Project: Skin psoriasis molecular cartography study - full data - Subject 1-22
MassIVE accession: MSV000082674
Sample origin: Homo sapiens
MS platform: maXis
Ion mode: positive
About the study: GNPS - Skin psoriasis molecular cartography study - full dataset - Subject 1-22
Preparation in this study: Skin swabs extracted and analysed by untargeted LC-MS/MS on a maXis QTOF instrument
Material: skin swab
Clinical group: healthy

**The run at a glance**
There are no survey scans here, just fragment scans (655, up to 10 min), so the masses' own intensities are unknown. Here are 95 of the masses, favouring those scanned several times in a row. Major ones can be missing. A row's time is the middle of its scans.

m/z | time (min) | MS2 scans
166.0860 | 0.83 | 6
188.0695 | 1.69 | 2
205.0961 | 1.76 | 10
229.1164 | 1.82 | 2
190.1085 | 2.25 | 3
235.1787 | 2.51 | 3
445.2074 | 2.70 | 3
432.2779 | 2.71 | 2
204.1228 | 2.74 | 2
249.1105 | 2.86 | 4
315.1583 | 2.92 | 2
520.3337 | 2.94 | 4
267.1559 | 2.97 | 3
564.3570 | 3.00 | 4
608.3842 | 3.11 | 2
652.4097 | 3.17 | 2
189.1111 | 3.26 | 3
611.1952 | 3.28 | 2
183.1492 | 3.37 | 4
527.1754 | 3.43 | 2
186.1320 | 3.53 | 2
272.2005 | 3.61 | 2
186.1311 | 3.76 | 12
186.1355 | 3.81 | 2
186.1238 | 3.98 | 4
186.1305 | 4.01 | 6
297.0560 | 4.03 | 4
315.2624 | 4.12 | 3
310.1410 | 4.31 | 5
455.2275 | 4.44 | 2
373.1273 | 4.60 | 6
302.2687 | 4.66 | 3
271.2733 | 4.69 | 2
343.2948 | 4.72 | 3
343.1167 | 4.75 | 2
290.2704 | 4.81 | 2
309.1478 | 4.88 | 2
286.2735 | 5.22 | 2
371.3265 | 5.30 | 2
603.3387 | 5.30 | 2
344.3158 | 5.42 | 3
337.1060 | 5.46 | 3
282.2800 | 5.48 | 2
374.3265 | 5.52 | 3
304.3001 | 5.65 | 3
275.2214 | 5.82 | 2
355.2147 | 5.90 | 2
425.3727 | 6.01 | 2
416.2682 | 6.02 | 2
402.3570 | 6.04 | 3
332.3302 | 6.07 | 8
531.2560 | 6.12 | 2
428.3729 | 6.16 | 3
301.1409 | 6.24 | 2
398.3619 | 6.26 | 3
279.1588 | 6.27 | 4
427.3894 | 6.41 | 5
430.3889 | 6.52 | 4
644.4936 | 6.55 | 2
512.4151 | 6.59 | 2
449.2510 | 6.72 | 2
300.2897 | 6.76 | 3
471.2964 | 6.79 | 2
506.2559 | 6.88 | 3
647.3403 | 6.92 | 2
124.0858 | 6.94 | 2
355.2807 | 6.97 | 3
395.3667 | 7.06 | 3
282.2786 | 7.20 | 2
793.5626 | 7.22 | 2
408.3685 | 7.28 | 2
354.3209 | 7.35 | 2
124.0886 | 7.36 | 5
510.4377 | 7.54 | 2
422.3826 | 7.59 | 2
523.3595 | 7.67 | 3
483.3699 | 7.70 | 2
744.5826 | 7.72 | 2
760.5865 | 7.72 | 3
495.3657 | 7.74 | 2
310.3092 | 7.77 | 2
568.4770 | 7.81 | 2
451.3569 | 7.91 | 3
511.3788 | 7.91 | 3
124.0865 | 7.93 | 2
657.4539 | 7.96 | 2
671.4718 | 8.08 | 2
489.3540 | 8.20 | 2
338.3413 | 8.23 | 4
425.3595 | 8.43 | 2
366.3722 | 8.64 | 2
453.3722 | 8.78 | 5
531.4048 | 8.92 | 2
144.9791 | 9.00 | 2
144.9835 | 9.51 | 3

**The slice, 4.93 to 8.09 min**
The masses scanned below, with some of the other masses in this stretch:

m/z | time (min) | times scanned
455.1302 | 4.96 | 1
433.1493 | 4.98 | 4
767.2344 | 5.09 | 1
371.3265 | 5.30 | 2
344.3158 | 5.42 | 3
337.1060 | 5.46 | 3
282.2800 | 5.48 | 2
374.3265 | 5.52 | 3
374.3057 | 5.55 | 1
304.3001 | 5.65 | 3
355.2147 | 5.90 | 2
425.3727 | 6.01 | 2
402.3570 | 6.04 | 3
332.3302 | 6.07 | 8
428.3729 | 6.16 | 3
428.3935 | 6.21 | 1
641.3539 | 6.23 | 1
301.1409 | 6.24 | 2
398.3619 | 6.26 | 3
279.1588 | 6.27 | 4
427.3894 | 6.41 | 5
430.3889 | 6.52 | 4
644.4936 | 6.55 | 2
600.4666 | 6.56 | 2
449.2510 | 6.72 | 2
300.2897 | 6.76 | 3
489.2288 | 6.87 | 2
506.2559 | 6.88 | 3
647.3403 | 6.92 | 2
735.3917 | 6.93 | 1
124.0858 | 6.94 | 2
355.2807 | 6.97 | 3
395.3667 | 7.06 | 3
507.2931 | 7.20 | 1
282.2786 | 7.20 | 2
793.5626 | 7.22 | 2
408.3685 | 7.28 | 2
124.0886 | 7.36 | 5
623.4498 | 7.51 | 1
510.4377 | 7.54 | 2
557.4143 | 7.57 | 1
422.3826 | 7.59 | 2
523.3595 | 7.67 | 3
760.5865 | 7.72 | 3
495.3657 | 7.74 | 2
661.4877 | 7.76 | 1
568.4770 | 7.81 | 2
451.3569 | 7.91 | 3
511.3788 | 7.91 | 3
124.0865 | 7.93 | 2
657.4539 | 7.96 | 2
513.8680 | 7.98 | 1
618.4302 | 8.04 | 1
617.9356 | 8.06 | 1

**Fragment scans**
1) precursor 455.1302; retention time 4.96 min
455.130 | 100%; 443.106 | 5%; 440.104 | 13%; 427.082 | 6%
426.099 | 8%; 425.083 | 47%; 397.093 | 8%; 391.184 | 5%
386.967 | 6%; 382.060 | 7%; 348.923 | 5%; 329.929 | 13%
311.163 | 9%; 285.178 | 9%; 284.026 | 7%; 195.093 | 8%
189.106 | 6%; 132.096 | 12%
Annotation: Ion C22H24NaO9+, likely [M+Na]+ of C22H24O9; structure open.

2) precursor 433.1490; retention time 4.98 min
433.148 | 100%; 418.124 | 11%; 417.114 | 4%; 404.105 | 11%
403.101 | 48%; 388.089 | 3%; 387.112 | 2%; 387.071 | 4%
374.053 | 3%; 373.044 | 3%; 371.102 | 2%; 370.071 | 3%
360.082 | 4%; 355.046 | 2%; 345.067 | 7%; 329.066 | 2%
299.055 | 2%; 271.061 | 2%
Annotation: Comes out with scan 1, and the two masses fit one molecule, C22H24O9, as [M+Na]+ there and [M+H]+ here. The ion is then C22H25O9+.
Fragment ions: 271.061 C15H11O5+ | 299.055 C16H11O6+ | 329.066 C17H13O7+ | 403.101 C20H19O9+ (loss of C2H6) | 418.124 C21H22O9+• | 433.148 C22H25O9+ precursor

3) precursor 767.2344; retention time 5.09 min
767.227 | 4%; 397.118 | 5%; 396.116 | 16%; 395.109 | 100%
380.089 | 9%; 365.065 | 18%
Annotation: Composition C40H40NaO14+; not identified further.

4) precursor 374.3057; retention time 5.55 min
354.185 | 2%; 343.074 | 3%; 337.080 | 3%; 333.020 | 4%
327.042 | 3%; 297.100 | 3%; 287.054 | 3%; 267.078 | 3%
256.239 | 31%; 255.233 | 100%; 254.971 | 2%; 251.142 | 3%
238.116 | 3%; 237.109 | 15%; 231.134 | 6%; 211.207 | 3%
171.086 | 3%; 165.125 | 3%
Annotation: Tentative composition C24H40NO2+.
Fragment ions: 255.233 C16H31O2+

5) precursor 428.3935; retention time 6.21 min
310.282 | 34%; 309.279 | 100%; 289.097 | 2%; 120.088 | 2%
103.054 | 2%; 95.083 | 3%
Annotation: Tentative composition C25H51N2O3+. What was isolated is the M+1 isotope of that ion.

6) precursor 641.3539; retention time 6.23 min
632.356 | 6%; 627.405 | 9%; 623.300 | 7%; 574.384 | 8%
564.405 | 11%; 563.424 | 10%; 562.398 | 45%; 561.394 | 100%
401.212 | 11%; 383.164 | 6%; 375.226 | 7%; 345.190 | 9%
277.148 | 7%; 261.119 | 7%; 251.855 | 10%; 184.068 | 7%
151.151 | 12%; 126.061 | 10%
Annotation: Ion C28H58NaO12S+, likely [M+Na]+ of C28H58O12S; structure open. This ion alone may not settle the call.
Fragment ions: 277.148 C13H25O4S+ | 561.394 C28H58NaO9+ (loss of SO3)

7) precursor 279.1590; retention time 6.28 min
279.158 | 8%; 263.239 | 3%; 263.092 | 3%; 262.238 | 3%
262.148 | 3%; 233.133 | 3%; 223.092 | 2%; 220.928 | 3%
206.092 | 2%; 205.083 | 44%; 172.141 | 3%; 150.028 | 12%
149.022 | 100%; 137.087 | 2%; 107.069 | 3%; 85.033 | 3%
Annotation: C16H22O4, seen as [M+H]+. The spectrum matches Dibutyl phthalate, CCCCOC(=O)c1ccccc1C(=O)OCCCC (MSI level 2). The spectrum does not separate it from Diisobutyl phthalate (CC(C)COC(=O)c1ccccc1C(=O)OCC(C)C).
Fragment ions: 149.022 C8H5O3+ | 279.158 C16H23O4+ precursor

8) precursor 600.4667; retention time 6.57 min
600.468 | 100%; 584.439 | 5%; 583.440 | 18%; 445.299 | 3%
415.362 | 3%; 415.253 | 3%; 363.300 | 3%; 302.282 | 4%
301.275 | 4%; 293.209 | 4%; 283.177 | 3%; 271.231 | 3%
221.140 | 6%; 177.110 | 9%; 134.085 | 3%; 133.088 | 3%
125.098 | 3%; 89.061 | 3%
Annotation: Composition C30H66NO10+; not identified further.
Fragment ions: 221.140 C10H21O5+ | 271.231 C19H29N+• | 283.177 C12H27O7+ | 293.209 C18H29O3+ | 301.275 C18H37O3+ | 415.253 C18H39O10+ | 583.440 C30H63O10+ (loss of NH3) | 584.439 C29H62NO10+ (loss of CH4) | 600.468 C30H66NO10+ precursor

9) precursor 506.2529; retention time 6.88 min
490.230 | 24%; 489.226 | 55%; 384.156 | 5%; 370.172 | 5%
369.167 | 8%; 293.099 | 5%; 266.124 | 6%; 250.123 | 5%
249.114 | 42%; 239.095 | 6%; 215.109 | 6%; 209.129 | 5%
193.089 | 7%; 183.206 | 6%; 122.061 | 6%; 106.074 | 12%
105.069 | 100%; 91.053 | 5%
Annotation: Composition C30H36NO6+; not identified further.
Fragment ions: 91.053 C7H7+ | 105.069 C8H9+ | 249.114 C17H15NO+• | 250.123 C17H16NO+ | 369.167 C22H25O5+ | 489.226 C30H33O6+ (loss of NH3)

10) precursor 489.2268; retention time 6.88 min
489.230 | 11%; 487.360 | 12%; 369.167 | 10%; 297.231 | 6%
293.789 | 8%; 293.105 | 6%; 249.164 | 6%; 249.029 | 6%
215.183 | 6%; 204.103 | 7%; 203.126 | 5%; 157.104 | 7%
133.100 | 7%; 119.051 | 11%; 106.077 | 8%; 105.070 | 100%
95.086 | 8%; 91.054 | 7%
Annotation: Composition C30H33O6+; not identified further. This ion alone may not settle the call.
Fragment ions: 91.054 C7H7+ | 95.086 C7H11+ | 105.070 C8H9+ | 133.100 C10H13+ | 249.164 C19H21+ | 369.167 C22H25O5+ | 489.230 C30H33O6+ precursor

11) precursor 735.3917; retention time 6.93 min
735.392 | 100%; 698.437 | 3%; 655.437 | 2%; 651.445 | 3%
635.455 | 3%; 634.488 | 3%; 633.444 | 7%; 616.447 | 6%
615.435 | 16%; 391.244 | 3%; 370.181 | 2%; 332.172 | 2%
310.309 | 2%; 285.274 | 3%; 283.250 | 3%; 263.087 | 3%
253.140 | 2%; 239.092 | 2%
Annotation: Precursor loses SO3 to 655.437.

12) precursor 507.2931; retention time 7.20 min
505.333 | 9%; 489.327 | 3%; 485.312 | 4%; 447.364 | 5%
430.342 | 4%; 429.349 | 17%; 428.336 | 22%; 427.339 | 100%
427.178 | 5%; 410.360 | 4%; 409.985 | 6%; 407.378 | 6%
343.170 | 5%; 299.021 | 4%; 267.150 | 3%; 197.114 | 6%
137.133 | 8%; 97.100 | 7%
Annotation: Ion C23H48NaO8S+, likely [M+Na]+ of C23H48O8S; structure open. This ion alone may not settle the call.
Fragment ions: 97.100 C7H13+ | 137.133 C10H17+ | 197.114 C9H18NaO3+ | 427.339 C23H48NaO5+ (loss of SO3)

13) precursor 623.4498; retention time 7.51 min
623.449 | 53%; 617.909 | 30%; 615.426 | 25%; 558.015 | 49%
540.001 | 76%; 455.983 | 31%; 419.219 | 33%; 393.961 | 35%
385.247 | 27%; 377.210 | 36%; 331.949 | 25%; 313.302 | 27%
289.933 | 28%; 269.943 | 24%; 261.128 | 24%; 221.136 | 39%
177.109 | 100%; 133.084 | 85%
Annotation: Tentative composition C36H63O8+.

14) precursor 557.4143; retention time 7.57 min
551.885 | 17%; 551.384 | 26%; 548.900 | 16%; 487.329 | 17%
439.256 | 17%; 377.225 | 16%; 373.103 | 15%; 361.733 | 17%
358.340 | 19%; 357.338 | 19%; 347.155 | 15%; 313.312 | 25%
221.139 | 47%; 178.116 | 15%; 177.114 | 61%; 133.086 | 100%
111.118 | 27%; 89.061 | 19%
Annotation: Low-mass fragments fit 133.086 C6H13O3+, 111.118 C8H15+. Possible markers: 133.086 (polyethylene glycol unit).

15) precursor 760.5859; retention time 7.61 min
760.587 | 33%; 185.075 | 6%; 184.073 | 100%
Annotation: Lipid: PC 34:1 (C42H82NO8P, [M+H]+). Only the total of carbons and double bonds is known.
Fragment ions: 184.073 C5H15NO4P+

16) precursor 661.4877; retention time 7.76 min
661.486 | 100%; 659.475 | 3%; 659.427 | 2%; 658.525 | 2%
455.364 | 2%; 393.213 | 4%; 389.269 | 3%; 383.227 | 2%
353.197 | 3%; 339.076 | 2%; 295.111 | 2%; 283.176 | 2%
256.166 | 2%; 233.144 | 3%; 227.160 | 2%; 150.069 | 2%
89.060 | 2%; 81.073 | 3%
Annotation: Tentative composition C34H70NaO10+. This ion alone may not settle the call.

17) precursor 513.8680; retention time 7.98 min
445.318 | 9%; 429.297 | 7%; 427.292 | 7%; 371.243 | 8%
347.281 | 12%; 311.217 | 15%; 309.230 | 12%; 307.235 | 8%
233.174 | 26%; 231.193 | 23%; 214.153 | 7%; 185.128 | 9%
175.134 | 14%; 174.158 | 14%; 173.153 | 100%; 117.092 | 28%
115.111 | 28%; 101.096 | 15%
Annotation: Low-mass fragments fit 117.092 C6H13O2+.

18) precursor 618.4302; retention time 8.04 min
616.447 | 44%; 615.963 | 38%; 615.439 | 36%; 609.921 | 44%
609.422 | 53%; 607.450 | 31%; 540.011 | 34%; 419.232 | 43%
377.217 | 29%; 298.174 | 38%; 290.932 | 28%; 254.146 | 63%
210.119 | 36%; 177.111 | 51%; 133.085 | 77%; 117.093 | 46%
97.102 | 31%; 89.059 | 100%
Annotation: Low-mass fragments fit 97.102 C7H13+, 89.059 C4H9O2+. Possible markers: 89.059 (polyethylene glycol unit).

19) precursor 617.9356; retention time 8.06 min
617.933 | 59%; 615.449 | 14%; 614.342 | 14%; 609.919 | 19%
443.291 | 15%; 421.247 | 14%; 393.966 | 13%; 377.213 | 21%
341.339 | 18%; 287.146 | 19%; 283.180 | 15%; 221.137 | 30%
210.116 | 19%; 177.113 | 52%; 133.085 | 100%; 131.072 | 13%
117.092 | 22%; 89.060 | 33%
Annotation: Low-mass fragments fit 117.092 C6H13O2+, 89.060 C4H9O2+. Possible markers: 89.060 (polyethylene glycol unit).

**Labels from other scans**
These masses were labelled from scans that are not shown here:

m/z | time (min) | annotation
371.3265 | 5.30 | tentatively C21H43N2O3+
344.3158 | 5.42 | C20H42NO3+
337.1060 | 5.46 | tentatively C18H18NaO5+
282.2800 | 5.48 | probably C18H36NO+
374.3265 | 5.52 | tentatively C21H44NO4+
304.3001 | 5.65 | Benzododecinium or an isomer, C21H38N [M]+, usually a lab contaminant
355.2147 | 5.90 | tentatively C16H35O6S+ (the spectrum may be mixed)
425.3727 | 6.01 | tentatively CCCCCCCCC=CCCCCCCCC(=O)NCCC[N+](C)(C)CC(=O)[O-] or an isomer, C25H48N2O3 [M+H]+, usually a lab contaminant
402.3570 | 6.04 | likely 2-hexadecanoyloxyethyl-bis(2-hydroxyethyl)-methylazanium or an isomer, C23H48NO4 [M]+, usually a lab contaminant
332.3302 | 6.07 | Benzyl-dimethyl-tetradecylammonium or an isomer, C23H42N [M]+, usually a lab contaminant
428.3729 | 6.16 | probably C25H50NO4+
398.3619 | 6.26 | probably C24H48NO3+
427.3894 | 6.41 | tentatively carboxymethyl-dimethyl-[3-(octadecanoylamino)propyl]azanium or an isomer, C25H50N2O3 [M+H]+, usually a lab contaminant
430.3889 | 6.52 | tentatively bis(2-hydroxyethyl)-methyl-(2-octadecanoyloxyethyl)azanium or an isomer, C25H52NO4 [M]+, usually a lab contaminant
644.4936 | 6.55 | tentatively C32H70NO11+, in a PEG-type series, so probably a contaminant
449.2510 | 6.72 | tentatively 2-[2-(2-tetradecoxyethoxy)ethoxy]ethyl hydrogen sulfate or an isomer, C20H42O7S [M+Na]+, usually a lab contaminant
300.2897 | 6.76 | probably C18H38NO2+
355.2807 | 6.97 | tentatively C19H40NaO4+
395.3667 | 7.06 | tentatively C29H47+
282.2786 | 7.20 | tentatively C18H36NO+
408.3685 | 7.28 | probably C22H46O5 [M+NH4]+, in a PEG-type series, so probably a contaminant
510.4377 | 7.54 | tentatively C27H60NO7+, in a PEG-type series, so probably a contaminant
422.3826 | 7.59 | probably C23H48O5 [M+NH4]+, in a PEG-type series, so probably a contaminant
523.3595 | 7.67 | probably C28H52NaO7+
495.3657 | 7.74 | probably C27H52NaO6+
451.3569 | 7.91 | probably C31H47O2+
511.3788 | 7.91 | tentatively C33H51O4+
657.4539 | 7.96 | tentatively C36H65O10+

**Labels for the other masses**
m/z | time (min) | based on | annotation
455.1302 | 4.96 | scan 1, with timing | probably [M+Na]+ of the molecule that gives 433.1493 (C22H24O9)
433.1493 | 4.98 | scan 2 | probably C22H24O9 [M+H]+
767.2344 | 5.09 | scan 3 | C40H40NaO14+
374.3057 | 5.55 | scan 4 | tentatively C24H40NO2+
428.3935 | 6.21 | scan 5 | perhaps an isotope peak of C25H51N2O3+
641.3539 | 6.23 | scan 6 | probably C28H58O12S [M+Na]+
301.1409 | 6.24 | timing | probably [M+Na]+ of the molecule that gives 279.1588 (putatively Dibutyl phthalate or an isomer), usually a lab contaminant
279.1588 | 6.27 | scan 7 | putatively Dibutyl phthalate or an isomer, C16H22O4 [M+H]+, usually a lab contaminant
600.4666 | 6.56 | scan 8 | C30H66NO10+, in a PEG-type series, so probably a contaminant
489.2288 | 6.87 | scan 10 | probably C30H33O6+
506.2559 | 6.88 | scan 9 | C30H36NO6+
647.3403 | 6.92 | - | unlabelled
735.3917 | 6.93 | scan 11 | unlabelled
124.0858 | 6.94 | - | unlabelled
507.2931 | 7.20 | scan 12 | probably C23H48O8S [M+Na]+
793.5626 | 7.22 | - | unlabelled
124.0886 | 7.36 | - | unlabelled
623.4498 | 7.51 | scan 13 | tentatively C36H63O8+
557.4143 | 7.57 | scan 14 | unlabelled
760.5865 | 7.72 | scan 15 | PC 34:1, C42H82NO8P [M+H]+
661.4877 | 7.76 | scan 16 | tentatively C34H70NaO10+
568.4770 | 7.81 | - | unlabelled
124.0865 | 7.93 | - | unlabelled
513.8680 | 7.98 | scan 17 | unlabelled
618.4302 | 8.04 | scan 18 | unlabelled
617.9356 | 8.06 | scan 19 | unlabelled

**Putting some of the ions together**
- At 4.98 min, 2 masses probably come from one molecule, C22H24O9: 433.1493 [M+H]+ and 455.1302 [M+Na]+.
- At 6.27 min, 2 masses probably come from one molecule, putatively Dibutyl phthalate or an isomer (C16H22O4), usually a lab contaminant: 279.1588 [M+H]+ and 301.1409 [M+Na]+.